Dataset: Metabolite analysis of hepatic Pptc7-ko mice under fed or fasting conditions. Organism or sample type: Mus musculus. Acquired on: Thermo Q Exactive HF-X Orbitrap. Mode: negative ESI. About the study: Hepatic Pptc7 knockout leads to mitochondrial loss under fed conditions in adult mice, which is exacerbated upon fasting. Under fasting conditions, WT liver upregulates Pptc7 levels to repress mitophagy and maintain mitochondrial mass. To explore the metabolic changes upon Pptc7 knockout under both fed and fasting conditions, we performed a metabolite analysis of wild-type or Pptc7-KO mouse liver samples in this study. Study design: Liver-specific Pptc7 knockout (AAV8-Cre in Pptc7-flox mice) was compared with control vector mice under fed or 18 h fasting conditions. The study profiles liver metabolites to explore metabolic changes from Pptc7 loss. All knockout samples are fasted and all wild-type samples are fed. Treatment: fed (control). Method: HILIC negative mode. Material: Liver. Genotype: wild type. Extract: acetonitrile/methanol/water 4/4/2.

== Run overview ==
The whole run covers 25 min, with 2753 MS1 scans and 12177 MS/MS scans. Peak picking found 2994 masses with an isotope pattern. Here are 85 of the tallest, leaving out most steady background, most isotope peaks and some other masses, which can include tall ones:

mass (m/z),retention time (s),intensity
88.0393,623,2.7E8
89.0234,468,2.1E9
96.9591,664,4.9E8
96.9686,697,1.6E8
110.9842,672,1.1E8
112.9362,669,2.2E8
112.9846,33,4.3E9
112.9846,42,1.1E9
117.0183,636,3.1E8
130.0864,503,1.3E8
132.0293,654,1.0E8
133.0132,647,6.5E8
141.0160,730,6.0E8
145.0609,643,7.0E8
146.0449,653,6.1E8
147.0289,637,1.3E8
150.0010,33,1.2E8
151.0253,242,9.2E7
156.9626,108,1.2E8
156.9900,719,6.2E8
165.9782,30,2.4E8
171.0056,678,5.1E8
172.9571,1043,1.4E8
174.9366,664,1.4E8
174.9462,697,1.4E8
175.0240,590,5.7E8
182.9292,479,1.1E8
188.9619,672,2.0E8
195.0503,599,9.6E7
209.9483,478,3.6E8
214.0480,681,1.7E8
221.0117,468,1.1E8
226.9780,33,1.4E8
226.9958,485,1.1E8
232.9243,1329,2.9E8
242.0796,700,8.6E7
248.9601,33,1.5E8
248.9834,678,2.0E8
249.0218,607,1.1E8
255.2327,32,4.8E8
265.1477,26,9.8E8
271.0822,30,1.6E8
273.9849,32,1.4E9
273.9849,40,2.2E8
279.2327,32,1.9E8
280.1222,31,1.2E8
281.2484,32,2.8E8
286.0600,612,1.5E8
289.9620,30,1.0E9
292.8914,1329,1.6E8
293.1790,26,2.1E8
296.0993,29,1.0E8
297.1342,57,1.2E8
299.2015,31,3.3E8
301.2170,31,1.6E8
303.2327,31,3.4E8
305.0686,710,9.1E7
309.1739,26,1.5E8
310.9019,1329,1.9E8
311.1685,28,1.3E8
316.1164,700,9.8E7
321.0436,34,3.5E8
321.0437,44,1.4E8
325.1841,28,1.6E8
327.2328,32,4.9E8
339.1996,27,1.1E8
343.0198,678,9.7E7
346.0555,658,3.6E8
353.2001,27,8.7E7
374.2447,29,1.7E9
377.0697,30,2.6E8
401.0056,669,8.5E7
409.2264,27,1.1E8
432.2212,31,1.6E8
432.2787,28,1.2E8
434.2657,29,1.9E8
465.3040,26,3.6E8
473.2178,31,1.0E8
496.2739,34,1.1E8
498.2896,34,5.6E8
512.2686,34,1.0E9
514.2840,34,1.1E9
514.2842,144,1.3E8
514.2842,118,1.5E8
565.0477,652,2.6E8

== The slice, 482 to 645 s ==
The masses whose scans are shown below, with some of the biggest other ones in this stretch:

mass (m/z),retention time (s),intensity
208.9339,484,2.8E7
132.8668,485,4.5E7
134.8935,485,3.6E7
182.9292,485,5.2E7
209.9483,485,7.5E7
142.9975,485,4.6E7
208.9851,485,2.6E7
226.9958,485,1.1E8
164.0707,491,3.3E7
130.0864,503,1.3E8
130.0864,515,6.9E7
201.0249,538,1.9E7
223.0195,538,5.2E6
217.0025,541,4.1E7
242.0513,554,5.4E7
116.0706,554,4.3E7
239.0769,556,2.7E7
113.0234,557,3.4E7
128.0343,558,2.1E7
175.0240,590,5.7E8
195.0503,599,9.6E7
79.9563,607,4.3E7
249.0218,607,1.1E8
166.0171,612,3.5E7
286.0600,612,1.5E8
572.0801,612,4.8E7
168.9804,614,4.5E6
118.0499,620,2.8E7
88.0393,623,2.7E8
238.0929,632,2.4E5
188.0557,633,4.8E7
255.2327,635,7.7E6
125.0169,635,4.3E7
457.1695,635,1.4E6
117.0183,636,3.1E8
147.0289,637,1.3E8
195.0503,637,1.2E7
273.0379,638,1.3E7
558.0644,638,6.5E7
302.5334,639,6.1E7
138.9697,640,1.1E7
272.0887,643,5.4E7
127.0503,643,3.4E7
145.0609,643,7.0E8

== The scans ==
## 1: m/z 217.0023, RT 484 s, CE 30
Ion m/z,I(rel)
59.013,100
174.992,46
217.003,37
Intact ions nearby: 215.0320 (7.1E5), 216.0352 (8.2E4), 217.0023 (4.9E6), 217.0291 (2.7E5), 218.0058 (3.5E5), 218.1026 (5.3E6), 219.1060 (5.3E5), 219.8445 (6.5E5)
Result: Likely formula C3H8O6S ([M+HCOO]-, ion C4H9O8S-). This ion alone may not settle the call. Estimated probability 0.83.
Fragment ions:
59.013: C2H3O2-
217.003: precursor

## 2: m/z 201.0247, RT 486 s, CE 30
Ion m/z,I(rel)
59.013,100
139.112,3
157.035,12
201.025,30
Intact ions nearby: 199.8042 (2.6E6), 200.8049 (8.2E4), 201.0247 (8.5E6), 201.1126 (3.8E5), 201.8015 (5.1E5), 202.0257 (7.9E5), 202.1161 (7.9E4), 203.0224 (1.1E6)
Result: Neutral losses: CO2 to 157.035.

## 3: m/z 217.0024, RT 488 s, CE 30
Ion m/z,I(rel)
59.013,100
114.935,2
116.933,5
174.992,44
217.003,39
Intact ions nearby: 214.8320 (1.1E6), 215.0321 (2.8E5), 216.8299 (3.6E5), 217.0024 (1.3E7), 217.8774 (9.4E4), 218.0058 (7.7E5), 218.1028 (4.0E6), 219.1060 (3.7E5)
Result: Likely formula C3H8O6S ([M+HCOO]-, ion C4H9O8S-). This ion alone may not settle the call. Estimated probability 0.83.
Fragment ions:
59.013: C2H3O2-
217.003: precursor

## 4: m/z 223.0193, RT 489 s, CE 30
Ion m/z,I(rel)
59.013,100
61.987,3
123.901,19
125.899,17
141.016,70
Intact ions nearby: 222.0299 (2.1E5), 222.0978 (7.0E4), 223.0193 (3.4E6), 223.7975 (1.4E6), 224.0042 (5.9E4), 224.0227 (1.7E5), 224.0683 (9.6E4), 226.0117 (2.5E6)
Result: Probably not a sample metabolite as such: salt cluster ion, C6H9O6Na2-. Estimated probability 0.97.

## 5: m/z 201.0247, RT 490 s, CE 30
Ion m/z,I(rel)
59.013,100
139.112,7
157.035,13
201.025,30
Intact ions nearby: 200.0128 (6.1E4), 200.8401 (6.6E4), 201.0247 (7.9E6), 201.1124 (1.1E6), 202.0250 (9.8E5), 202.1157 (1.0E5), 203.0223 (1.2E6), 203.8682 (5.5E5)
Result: Neutral losses: CO2 to 157.035.

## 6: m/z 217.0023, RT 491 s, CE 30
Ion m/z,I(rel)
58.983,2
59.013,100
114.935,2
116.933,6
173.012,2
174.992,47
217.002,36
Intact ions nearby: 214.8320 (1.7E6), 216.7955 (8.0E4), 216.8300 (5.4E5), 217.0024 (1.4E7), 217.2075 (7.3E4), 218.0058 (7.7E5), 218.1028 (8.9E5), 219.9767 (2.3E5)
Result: Neutral losses: C2H2O to 174.992. Formula candidates: C4H11O6P2- 0.34; C5H5N4O4S- 0.08.

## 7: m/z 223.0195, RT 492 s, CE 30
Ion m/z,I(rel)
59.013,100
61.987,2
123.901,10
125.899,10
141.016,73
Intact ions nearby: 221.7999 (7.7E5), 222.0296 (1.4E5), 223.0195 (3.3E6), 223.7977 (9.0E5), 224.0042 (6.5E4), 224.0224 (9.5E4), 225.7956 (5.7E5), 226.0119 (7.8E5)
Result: Probably not a sample metabolite as such: salt cluster ion, C6H9O6Na2-. Estimated probability 0.97.

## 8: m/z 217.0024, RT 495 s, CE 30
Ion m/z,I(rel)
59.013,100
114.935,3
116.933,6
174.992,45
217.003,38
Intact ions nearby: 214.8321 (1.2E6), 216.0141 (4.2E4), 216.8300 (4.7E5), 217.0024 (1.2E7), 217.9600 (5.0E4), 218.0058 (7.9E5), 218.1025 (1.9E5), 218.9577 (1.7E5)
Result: Neutral losses: C2H2O to 174.992. Formula candidates: C4H11O6P2- 0.33.

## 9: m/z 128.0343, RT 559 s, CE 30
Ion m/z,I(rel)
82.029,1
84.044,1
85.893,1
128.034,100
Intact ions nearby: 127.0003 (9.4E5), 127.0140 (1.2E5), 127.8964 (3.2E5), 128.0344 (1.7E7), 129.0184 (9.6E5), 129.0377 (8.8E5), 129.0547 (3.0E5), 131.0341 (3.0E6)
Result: Tentative composition C5H6NO3-. This scan alone may not settle the call. Estimated probability 0.90.
Fragment ions:
82.029: C4H4NO- loss of CH2O2
84.044: C4H6NO- loss of CO2
128.034: precursor

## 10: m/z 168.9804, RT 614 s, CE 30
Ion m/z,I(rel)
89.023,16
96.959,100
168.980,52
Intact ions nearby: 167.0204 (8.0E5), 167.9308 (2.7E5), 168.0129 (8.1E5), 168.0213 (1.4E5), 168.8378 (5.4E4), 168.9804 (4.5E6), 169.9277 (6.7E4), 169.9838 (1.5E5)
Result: Likely formula C3H6O6S ([M-H]-, ion C3H5O6S-). Estimated probability 0.76. Likely class: Organic sulfuric acids and derivatives.
Fragment ions:
89.023: C3H5O3- loss of SO3
96.959: HO4S- loss of C3H4O2
168.980: precursor

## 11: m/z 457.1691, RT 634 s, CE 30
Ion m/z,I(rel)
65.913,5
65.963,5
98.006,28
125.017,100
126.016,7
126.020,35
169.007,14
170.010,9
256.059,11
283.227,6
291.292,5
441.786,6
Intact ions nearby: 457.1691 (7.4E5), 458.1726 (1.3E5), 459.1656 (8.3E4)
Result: [2M-H]- of C9H15N3O2S; best candidate, uncertain: Ergothioneine, C[N+](C)(C)C(Cc1cnc([S-])[nH]1)C(=O)O. This ion alone may not settle the call. Estimated probability 0.65.
Fragment ions:
98.006: C4H4NS-
125.017: C5H5N2S-
169.007: C6H5N2O2S-
256.059: C12H16O2S2-•

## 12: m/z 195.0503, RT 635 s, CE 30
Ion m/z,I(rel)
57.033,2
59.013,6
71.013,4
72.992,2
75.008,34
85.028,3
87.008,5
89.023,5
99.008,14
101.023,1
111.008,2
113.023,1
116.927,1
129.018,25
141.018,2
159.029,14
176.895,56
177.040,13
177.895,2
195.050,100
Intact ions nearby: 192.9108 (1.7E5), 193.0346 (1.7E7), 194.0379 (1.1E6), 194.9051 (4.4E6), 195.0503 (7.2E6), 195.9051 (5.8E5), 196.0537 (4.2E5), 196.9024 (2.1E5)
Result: [M-H]- of C6H12O7; probably Gluconic acid, O=C(O)C(O)C(O)C(O)C(O)CO or a near isomer. Estimated probability 0.87. Likely class: Organooxygen compounds.
Fragment ions:
57.033: C3H5O-
59.013: C2H3O2-
71.013: C3H3O2-
75.008: C2H3O3-
85.028: C4H5O2-
87.008: C3H3O3-
89.023: C3H5O3-
99.008: C4H3O3-
129.018: C5H5O4-
159.029: C6H7O5- loss of 2 H2O
177.040: C6H9O6- loss of H2O
195.050: precursor

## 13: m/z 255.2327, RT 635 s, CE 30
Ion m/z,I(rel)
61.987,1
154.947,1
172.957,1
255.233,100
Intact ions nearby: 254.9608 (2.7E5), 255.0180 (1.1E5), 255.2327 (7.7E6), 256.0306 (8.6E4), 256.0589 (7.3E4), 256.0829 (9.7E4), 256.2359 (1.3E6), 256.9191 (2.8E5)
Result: The ion is C16H31O2-. Possibly formed in the source.

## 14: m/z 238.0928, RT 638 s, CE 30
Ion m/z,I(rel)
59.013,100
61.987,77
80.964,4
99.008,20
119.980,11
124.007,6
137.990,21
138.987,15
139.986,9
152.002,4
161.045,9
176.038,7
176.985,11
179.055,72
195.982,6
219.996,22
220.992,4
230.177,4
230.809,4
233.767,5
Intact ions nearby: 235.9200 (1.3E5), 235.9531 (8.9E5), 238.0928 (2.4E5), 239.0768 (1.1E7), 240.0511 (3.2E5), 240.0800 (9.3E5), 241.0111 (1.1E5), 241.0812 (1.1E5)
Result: Tentative composition C8H16NO7-. Estimated probability 0.83.
Fragment ions:
59.013: C2H3O2-
99.008: C4H3O3-
161.045: C6H9O5- loss of C2H7NO2
179.055: C6H11O6- loss of C2H5NO

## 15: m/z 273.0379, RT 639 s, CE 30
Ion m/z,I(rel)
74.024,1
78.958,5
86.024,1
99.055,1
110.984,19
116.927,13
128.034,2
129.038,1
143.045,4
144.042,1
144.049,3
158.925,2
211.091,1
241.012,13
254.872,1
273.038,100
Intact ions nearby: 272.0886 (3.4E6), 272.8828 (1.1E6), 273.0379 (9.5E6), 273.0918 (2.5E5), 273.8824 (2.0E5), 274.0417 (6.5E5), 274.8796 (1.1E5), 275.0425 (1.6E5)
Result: Neutral losses: C6H10O5 to 110.984.

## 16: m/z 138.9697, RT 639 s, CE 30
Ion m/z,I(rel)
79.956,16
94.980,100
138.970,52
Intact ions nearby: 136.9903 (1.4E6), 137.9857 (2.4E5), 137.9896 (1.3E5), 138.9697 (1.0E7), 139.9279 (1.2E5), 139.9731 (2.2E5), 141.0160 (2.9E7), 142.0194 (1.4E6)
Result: [M-H]- of C2H4O5S, probably Sulfoacetic acid, O=C(O)CS(=O)(=O)O. Estimated probability 0.79. Likely class: Organic sulfonic acids and derivatives.
Fragment ions:
94.980: CH3O3S- loss of CO2
138.970: precursor
Candidates for C2H4O5S [M-H]-, with the chance of each:
Sulfoacetic acid, O=C(O)CS(=O)(=O)O, p=79%
other, p=21%

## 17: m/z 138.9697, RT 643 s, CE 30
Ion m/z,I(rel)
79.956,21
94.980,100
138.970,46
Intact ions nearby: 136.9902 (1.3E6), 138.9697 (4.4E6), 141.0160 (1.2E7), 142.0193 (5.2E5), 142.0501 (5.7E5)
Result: [M-H]- of C2H4O5S, probably Sulfoacetic acid, O=C(O)CS(=O)(=O)O. Estimated probability 0.79. Likely class: Organic sulfonic acids and derivatives.
Fragment ions:
94.980: CH3O3S- loss of CO2
138.970: precursor
Candidates for C2H4O5S [M-H]-, with the chance of each:
Sulfoacetic acid, O=C(O)CS(=O)(=O)O, p=79%
other, p=21%

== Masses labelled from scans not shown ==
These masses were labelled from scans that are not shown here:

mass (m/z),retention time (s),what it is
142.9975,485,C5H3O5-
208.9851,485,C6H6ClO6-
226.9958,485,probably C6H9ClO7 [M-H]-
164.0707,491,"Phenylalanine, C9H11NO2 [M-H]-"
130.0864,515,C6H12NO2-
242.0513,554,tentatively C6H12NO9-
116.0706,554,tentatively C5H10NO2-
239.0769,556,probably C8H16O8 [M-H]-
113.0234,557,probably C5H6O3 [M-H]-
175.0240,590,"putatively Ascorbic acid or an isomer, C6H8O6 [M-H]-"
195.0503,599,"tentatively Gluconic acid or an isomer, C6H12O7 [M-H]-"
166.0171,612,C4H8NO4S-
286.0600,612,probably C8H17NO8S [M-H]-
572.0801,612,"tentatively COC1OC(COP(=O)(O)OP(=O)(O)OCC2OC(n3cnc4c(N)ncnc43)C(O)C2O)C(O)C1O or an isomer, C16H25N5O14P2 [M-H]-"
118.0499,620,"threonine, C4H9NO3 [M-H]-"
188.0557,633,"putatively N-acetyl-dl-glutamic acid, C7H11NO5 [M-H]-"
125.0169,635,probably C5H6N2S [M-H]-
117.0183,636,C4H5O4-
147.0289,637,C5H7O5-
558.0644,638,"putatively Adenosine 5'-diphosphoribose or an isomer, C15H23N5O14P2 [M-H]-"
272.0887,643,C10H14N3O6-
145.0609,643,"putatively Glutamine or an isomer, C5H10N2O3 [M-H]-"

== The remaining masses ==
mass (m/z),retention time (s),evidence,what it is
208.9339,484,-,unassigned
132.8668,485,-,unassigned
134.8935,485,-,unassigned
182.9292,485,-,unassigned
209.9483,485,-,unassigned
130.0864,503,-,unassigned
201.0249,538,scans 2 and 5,unassigned
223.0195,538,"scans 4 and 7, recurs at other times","probably a salt cluster ion (perhaps background, or a peak's tail)"
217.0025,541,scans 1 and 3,probably C3H8O6S [M+HCOO]-
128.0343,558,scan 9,tentatively C5H6NO3-
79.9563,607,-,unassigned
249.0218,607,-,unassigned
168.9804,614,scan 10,probably C3H6O6S [M-H]-
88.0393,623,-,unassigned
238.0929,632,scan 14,tentatively C8H16NO7-
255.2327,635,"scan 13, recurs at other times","probably C16H31O2- (perhaps background, or a peak's tail)"
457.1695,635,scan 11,"tentatively Ergothioneine, C9H15N3O2S [2M-H]-"
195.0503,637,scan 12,"likely Gluconic acid or an isomer, C6H12O7 [M-H]-"
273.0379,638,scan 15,unassigned
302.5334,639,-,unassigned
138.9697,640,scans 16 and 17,"likely Sulfoacetic acid, C2H4O5S [M-H]-"
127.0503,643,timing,probably [M-H-H2O]- of the molecule that gives 145.0609 (putatively Glutamine or an isomer)

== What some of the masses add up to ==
- At 643 s, 2 masses probably come from one molecule, putatively Glutamine or an isomer (C5H10N2O3): 145.0609 [M-H]- and 127.0503 [M-H-H2O]-.